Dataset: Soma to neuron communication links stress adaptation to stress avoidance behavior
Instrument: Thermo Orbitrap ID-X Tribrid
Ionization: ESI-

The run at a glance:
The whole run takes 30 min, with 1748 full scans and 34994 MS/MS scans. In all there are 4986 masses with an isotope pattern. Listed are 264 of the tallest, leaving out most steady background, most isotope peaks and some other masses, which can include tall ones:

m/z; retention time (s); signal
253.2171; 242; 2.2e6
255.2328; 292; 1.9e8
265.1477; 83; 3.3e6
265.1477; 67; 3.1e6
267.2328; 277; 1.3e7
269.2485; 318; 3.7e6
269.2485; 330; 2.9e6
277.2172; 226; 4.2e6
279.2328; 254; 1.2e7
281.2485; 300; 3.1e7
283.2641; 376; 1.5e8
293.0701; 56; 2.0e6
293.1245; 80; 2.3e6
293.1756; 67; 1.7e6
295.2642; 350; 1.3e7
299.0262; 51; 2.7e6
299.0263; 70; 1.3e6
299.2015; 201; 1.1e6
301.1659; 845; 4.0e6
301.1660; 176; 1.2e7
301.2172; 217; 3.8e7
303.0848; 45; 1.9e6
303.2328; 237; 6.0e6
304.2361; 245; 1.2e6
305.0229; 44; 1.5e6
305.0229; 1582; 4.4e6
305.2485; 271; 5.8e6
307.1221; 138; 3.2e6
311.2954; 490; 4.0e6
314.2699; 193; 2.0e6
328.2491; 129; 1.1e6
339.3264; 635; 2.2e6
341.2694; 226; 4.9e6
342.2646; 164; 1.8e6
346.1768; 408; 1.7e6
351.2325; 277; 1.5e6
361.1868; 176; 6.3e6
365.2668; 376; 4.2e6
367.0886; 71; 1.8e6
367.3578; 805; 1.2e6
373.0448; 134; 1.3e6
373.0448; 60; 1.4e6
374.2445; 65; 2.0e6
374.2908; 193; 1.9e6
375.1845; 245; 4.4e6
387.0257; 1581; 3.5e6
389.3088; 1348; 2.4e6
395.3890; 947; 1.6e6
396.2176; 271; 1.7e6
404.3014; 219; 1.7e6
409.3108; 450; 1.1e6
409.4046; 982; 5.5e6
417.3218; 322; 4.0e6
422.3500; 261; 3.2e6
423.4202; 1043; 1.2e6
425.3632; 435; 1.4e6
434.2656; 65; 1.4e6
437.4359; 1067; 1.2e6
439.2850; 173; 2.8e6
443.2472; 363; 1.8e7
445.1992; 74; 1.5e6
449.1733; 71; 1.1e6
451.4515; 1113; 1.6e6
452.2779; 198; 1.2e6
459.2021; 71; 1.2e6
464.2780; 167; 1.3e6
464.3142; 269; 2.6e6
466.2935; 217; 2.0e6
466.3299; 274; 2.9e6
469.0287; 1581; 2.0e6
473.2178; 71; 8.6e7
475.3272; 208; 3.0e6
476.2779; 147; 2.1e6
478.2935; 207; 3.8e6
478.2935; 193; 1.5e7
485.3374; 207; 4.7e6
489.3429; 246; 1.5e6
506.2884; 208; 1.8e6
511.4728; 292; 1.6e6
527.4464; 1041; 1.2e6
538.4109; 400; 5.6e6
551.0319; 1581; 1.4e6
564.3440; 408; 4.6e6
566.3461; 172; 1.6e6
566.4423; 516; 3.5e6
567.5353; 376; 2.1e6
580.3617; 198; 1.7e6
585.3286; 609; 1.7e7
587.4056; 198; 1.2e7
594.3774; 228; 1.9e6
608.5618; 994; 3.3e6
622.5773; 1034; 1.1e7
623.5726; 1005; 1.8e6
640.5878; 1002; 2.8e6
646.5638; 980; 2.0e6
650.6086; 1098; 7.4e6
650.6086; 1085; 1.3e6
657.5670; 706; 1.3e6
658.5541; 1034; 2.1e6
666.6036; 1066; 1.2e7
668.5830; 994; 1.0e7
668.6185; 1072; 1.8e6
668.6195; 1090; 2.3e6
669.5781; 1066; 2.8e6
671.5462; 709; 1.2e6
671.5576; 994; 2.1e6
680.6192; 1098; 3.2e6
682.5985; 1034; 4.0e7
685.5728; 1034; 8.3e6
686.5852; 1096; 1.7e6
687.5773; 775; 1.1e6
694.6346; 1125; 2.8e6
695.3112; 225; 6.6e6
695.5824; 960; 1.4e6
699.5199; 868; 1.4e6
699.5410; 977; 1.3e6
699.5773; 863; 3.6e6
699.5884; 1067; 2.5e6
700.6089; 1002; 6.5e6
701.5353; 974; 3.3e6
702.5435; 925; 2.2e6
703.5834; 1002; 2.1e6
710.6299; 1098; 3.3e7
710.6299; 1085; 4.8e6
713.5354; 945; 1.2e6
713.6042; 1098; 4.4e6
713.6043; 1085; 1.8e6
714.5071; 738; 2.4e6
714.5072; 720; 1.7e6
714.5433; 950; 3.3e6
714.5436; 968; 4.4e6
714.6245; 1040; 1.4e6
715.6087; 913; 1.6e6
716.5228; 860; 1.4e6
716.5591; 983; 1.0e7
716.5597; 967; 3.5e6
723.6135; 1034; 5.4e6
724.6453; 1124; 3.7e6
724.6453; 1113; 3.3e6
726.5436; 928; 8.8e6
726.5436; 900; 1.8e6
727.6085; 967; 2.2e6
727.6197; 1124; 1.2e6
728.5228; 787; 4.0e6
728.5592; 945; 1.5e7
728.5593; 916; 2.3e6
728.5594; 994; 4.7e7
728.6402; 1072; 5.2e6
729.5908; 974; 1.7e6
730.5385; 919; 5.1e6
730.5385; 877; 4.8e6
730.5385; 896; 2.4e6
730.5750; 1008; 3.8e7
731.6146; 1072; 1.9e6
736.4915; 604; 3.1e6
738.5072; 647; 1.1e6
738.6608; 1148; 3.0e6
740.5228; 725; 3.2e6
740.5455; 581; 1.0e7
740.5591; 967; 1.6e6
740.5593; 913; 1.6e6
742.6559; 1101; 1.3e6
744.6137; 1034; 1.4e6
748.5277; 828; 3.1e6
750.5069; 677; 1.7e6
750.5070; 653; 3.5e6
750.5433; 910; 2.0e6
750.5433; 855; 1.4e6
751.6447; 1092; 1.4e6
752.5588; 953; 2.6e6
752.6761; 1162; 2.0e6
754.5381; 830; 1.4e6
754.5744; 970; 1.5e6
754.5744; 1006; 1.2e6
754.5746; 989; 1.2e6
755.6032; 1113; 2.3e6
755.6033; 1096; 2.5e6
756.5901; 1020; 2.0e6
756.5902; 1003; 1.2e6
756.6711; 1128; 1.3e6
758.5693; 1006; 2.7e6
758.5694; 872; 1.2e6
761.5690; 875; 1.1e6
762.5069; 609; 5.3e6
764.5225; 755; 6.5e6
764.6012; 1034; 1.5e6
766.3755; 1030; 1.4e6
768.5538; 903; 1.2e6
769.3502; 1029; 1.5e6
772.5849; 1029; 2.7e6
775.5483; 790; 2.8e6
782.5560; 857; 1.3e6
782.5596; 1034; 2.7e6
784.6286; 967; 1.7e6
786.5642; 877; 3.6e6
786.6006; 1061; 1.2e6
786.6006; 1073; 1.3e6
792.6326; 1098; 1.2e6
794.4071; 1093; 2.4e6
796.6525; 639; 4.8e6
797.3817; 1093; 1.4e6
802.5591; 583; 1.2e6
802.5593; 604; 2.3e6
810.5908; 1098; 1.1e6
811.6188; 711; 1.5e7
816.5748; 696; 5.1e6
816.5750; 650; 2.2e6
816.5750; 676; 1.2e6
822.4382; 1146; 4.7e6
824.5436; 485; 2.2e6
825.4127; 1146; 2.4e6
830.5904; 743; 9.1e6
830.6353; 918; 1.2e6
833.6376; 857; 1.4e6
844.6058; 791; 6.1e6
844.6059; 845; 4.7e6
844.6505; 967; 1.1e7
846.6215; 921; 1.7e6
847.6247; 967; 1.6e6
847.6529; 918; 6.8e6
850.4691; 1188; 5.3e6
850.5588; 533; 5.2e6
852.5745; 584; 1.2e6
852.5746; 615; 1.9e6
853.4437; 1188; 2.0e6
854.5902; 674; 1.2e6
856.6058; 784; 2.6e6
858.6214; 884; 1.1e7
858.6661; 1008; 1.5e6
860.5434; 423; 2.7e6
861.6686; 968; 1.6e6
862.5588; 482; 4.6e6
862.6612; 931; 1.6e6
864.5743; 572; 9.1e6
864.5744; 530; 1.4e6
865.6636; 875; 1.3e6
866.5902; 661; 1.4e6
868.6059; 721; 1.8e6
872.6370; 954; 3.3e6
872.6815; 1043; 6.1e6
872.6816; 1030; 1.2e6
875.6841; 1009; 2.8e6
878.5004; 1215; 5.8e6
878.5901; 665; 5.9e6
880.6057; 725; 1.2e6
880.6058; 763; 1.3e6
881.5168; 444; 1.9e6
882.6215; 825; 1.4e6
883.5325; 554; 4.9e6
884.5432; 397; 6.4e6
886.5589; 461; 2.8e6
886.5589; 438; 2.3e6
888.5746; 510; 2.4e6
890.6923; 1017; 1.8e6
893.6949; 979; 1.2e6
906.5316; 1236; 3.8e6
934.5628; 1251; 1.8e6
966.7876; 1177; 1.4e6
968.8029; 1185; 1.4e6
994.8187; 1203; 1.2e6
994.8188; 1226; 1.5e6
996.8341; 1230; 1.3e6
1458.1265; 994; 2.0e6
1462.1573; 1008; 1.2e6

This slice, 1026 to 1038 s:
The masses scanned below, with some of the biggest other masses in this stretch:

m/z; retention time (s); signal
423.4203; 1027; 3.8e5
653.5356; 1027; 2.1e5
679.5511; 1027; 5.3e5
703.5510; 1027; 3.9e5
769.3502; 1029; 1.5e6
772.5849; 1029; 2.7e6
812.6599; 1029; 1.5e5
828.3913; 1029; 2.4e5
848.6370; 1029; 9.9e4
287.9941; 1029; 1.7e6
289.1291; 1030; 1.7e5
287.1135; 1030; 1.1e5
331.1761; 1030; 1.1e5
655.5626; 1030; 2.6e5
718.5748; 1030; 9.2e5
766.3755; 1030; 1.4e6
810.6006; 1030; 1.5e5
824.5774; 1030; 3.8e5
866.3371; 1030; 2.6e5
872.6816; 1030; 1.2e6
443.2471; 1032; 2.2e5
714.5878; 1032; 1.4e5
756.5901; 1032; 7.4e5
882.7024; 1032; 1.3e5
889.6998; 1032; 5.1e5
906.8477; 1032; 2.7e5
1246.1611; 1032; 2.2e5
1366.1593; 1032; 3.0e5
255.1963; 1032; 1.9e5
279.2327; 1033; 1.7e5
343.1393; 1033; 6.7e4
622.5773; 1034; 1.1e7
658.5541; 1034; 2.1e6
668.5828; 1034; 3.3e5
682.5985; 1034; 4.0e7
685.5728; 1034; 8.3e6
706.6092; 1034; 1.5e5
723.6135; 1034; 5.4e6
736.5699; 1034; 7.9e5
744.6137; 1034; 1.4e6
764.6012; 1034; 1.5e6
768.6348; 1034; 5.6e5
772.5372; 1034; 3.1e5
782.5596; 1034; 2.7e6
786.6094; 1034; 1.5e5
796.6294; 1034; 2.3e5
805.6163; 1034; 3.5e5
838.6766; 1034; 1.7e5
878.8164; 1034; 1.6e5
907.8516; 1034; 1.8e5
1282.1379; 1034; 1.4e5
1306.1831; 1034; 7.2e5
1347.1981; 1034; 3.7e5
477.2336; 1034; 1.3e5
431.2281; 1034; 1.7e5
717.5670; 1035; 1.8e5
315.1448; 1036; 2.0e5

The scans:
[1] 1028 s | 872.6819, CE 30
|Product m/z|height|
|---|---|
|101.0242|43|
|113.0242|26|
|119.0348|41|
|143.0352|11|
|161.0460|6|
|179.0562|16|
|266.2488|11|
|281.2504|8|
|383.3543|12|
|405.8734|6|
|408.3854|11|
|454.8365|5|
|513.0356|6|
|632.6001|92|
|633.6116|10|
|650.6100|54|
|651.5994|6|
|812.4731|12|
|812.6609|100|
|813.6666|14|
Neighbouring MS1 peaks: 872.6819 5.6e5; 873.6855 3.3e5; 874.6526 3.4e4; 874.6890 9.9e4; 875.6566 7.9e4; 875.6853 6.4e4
Ion C49H94NO11-, likely [M+CH3COO]- of C47H91NO9; structure open. Likely class: Sphingolipids.
Annotated peaks: 812.6609 C47H90NO9- (C2H4O2 lost) | 650.6100 C41H80NO4- | 632.6001 C41H78NO3- | 408.3854 C26H50NO2- | 266.2488 C17H32NO- | 179.0562 C6H11O6- | 161.0460 C6H9O5- | 143.0352 C6H7O4- | 119.0348 C4H7O4- | 113.0242 C5H5O3- | 101.0242 C4H5O3-

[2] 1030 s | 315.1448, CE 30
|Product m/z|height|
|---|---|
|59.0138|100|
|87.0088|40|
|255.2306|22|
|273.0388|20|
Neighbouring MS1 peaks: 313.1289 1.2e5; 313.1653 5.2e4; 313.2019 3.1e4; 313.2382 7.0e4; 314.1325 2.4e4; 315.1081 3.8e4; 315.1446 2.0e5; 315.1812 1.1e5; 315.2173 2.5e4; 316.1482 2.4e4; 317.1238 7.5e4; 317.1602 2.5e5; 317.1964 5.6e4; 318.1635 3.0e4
Ion formula probably C15H23O7-. This scan alone may not settle the call.
Annotated peaks: 87.0088 C3H3O3- | 59.0138 C2H3O2-

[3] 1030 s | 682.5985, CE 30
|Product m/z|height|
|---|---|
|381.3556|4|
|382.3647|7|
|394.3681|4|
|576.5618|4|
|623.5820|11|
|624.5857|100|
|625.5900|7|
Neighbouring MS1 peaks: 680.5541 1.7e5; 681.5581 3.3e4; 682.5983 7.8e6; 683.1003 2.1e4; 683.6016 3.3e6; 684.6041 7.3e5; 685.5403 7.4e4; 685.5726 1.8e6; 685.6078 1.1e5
Ion formula probably C41H80NO6-. This ion alone may not settle the call. Much of the strong signal is not assigned to this ion.

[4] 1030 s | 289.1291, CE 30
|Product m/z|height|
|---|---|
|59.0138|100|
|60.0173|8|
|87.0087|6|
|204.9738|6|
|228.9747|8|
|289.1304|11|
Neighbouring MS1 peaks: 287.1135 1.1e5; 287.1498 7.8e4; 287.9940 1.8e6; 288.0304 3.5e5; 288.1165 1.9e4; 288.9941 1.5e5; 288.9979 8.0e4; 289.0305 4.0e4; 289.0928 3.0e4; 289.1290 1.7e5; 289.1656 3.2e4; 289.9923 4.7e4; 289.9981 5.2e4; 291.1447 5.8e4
Ion formula probably C13H21O7-. This scan alone may not settle the call. The spectrum may be mixed.
Annotated peaks: 289.1304 C13H21O7- (precursor) | 87.0087 C3H3O3- | 59.0138 C2H3O2-

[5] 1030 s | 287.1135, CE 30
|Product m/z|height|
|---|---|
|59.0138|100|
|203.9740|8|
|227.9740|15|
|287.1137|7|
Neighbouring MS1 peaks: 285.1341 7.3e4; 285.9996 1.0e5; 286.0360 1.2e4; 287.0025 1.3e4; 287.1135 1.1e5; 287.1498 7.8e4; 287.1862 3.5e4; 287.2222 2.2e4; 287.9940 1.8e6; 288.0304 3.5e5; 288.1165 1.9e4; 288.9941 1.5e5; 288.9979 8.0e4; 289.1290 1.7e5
Ion formula probably C13H19O7-. This ion alone may not settle the call. The spectrum may be mixed.
Annotated peaks: 287.1137 C13H19O7- (precursor) | 59.0138 C2H3O2-

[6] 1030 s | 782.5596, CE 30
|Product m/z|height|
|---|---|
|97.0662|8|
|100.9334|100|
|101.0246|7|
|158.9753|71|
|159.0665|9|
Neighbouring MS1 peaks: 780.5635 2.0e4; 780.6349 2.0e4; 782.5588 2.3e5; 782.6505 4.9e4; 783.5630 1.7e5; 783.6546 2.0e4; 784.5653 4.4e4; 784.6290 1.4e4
No formula scored well. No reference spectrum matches.

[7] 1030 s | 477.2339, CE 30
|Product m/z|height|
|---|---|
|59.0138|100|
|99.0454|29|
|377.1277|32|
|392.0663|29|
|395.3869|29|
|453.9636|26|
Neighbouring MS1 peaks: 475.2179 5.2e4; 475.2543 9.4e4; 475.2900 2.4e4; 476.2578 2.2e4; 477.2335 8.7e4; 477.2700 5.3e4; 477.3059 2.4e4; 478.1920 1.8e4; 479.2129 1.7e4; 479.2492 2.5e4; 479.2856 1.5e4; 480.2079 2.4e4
Ion formula probably C22H37O11-. This scan alone may not settle the call.
Annotated peaks: 99.0454 C5H7O2- | 59.0138 C2H3O2-

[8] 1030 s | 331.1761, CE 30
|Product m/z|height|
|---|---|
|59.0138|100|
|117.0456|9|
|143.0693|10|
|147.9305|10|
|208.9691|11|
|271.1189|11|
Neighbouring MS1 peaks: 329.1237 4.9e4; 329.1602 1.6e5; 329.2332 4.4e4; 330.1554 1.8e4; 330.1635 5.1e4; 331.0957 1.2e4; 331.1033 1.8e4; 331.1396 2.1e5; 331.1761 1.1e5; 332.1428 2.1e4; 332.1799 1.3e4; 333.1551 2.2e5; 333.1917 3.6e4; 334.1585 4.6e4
Ion formula C16H27O7-; adduct and structure open. This scan alone may not settle the call. The spectrum may be mixed.
Annotated peaks: 271.1189 C13H19O6- (C3H8O lost) | 59.0138 C2H3O2-

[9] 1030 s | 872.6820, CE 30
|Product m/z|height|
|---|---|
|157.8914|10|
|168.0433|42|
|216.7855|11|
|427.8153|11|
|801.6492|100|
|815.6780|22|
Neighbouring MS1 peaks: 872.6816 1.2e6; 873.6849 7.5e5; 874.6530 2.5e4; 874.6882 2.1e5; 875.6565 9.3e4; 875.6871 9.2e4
Likely the lipid HexCer 41:1;O3 (C47H91NO9, [M+CH3COO]-). This scan alone may not settle the call.
Annotated peaks: 801.6492 C49H87NO7-• | 168.0433 C8H8O4-•

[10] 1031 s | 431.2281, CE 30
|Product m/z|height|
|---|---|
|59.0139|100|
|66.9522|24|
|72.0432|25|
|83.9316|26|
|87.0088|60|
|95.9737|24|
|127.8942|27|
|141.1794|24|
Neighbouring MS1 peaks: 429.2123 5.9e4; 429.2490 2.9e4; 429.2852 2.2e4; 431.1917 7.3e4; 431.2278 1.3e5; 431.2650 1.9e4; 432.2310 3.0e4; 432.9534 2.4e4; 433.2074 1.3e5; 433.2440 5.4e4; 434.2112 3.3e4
Ion formula probably C21H35O9-. This scan alone may not settle the call.
Annotated peaks: 87.0088 C3H3O3- | 59.0139 C2H3O2-

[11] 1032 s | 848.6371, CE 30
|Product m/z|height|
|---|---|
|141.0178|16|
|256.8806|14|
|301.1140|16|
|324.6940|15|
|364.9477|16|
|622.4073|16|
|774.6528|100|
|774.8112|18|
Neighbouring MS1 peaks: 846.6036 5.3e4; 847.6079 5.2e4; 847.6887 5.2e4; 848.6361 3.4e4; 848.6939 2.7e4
Likely the lipid PC 36:0 (C44H88NO8P, [M+CH3COO]-).
Annotated peaks: 622.4073 C31H61NO9P-

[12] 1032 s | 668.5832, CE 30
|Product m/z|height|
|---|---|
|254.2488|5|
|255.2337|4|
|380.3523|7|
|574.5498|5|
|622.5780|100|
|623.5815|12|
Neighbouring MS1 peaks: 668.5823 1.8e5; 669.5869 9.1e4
Comes out with scan 3, and together they fit one molecule, C39H77NO4, as [M+CH3COO]- there and [M+HCOO]- here. The ion is then C40H78NO6-.
Annotated peaks: 622.5780 C39H76NO4- (CH2O2 lost) | 380.3523 C24H46NO2- | 255.2337 C16H31O2- | 254.2488 C16H32NO-

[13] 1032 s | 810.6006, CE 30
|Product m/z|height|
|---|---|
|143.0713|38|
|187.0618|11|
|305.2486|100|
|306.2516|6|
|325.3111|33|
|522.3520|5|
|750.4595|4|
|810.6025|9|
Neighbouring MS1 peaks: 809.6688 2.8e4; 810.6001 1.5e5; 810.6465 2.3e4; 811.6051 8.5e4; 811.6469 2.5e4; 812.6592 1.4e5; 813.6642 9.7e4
Ion formula C46H85NO8P-; adduct and structure open. Likely class: Glycerophospholipids.
Annotated peaks: 810.6025 C46H85NO8P- (precursor) | 325.3111 C21H41O2- | 305.2486 C20H33O2- | 187.0618 C8H11O5- | 143.0713 C7H11O3-

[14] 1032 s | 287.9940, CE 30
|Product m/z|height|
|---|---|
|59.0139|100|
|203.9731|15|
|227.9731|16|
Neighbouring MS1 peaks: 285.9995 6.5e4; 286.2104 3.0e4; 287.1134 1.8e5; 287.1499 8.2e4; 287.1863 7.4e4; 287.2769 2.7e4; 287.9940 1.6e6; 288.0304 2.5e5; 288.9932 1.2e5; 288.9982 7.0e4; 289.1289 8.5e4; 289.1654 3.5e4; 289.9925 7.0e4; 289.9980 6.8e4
Neutral losses: C2H4O2 to 227.9731. Candidate ion formulas, none certain: C8H8N3O5P2-, score 0.61. The first would be C8H9N3O5P2 as [M-H]-. Under C8H8N3O5P2-: fragments: 227.9731 C6H4N3O3P2-, 203.9731 C4H4N3O3P2-, 59.0139 C2H3O2-. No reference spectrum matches.

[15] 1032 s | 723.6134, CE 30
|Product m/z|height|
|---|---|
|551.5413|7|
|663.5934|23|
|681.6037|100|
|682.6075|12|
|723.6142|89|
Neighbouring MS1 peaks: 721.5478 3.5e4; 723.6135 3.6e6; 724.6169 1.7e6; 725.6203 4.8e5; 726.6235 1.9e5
Ion formula C44H83O7-; adduct and structure open.
Annotated peaks: 723.6142 C44H83O7- (precursor) | 681.6037 C42H81O6- (C2H2O lost) | 663.5934 C42H79O5- (C2H4O2 lost) | 551.5413 C36H71O3-

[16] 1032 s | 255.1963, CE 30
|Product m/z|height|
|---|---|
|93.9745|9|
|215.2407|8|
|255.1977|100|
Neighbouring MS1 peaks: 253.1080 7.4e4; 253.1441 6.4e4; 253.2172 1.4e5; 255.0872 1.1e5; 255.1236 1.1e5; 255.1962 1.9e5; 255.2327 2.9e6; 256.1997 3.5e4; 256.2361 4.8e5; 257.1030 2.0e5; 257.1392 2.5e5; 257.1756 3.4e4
Ion formula C15H27O3-; adduct and structure open. This scan alone may not settle the call. The spectrum may be mixed.

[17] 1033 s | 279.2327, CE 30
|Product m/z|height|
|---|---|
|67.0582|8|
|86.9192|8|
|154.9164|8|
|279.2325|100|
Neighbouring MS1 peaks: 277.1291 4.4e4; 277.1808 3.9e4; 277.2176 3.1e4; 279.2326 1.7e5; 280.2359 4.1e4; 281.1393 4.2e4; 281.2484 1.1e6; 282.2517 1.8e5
Ion formula C18H31O2-; adduct and structure open. Possibly formed in the source.

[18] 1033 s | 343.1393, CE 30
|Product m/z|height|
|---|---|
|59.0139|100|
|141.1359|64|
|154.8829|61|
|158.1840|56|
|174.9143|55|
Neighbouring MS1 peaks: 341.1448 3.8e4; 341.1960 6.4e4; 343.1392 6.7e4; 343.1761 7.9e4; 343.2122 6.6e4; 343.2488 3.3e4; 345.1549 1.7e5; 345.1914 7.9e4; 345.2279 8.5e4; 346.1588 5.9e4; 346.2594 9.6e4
Ion formula probably C16H23O8-. This scan alone may not settle the call. Much of the strong signal is not assigned to this ion. The spectrum may be mixed.

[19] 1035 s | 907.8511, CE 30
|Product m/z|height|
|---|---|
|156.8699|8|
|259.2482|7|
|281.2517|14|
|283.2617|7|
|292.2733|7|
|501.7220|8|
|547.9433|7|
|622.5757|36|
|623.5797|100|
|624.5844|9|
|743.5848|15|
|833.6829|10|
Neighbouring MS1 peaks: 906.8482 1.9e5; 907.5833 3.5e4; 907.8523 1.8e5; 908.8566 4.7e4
Ion formula probably C57H112NO6-. What was isolated is the M+1 isotope of that ion.

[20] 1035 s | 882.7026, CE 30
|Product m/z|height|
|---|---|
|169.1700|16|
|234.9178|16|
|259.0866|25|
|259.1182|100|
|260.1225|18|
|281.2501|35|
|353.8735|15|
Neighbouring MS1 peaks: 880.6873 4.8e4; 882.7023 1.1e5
A weak lead: HexCer 43:2;O2, C49H93NO8, [M+CH3COO]-.

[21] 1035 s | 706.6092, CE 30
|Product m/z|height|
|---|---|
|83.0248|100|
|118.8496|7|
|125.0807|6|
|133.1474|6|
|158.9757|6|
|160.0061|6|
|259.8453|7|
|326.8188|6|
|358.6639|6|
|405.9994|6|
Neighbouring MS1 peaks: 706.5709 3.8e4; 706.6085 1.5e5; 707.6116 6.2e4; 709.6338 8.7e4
Candidate ion formulas, none certain: C42H80N3O5-, score 0.09. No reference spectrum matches.

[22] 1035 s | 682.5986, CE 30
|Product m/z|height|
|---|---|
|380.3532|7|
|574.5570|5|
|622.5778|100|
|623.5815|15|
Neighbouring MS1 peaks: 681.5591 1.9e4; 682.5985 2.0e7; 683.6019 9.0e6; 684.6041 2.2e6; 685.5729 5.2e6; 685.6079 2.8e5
Ion formula C41H80NO6-; adduct and structure open.
Annotated peaks: 622.5778 C39H76NO4- (C2H4O2 lost) | 574.5570 C38H72NO2- | 380.3532 C24H46NO2-

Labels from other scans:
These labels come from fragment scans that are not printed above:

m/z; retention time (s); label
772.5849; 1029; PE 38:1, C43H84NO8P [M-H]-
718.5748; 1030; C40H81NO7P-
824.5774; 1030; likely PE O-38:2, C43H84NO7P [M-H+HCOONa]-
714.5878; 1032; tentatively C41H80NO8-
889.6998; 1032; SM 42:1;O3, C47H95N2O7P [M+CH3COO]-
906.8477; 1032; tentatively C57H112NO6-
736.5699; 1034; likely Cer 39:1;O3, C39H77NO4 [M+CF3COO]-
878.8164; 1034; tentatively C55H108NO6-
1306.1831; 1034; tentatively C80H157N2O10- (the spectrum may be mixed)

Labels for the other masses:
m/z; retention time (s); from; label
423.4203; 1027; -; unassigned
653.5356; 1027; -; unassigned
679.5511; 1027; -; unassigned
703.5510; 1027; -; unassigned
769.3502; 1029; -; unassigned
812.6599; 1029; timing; probably [M-H]- of the molecule that gives 872.6816 (likely HexCer 41:1;O3)
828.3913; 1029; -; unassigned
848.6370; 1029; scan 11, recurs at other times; likely PC 36:0, C44H88NO8P [M+CH3COO]- (perhaps background, or a peak's tail)
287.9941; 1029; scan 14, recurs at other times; unassigned (perhaps background, or a peak's tail)
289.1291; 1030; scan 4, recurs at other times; tentatively C13H21O7- (the spectrum may be mixed) (perhaps background, or a peak's tail)
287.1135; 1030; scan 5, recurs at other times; tentatively C13H19O7- (the spectrum may be mixed) (perhaps background, or a peak's tail)
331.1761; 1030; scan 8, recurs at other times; probably C16H27O7- (the spectrum may be mixed) (perhaps background, or a peak's tail)
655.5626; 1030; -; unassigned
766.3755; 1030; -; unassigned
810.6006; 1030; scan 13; C46H85NO8P-
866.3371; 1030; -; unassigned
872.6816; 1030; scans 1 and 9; likely HexCer 41:1;O3, C47H91NO9 [M+CH3COO]-
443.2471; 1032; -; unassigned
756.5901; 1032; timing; probably [M-H]- of the molecule that gives 824.5774 (likely PE O-38:2)
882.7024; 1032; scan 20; tentatively HexCer 43:2;O2, C49H93NO8 [M+CH3COO]-
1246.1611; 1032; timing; probably [2M-H]- of the molecule that gives 736.5699 (likely Cer 39:1;O3)
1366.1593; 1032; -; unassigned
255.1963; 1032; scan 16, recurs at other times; probably C15H27O3- (the spectrum may be mixed) (perhaps background, or a peak's tail)
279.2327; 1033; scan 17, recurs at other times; probably C18H31O2- (perhaps background, or a peak's tail)
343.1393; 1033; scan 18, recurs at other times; tentatively C16H23O8- (the spectrum may be mixed) (perhaps background, or a peak's tail)
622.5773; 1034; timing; probably [M-H]- of the molecule that gives 736.5699 (likely Cer 39:1;O3)
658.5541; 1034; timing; probably [M+Cl]- of the molecule that gives 736.5699 (likely Cer 39:1;O3)
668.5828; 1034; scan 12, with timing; probably [M+HCOO]- of the molecule that gives 736.5699 (likely Cer 39:1;O3)
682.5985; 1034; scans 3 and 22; tentatively C41H80NO6- (the spectrum may be mixed)
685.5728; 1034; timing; probably [M+NO3]- of the molecule that gives 736.5699 (likely Cer 39:1;O3)
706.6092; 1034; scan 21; unassigned
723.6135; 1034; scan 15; C44H83O7-, which with 786.6094 and 805.6163 fits [M-H]- of C44H84O7
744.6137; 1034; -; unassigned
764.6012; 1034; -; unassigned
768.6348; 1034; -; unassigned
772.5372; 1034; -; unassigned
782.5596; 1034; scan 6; unassigned
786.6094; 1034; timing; probably [M+NO3]- of the molecule that gives 723.6135 (C44H84O7)
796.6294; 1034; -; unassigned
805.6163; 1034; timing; probably [M-H+CH3COONa]- of the molecule that gives 723.6135 (C44H84O7)
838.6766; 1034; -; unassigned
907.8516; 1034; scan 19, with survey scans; probably an isotope peak of 906.8477
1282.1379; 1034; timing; probably [M+Cl]- of the molecule that gives 1306.1831 (tentatively C78H154N2O8)
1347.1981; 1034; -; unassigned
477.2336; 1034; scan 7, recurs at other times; tentatively C22H37O11- (perhaps background, or a peak's tail)
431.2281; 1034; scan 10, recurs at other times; tentatively C21H35O9- (perhaps background, or a peak's tail)
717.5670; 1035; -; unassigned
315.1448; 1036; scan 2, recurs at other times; tentatively C15H23O7- (perhaps background, or a peak's tail)

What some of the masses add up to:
- At 1030 s, 2 masses probably come from one molecule, likely HexCer 41:1;O3 (C47H91NO9): 872.6816 [M+CH3COO]- and 812.6599 [M-H]-.
- At 1030 s, 2 masses probably come from one molecule, likely PE O-38:2 (C43H84NO7P): 824.5774 [M-H+HCOONa]- and 756.5901 [M-H]-.
- At 1034 s, 6 masses probably come from one molecule, likely Cer 39:1;O3 (C39H77NO4): 736.5699 [M+CF3COO]-, 622.5773 [M-H]-, 668.5828 [M+HCOO]-, 658.5541 [M+Cl]-, 685.5728 [M+NO3]- and 1246.1611 [2M-H]-.
- At 1034 s, 3 masses probably come from one molecule, C44H84O7: 723.6135 [M-H]-, 786.6094 [M+NO3]- and 805.6163 [M-H+CH3COONa]-.
- At 1034 s, 2 masses probably come from one molecule, C78H154N2O8: 1306.1831 [M+CH3COO]- and 1282.1379 [M+Cl]-.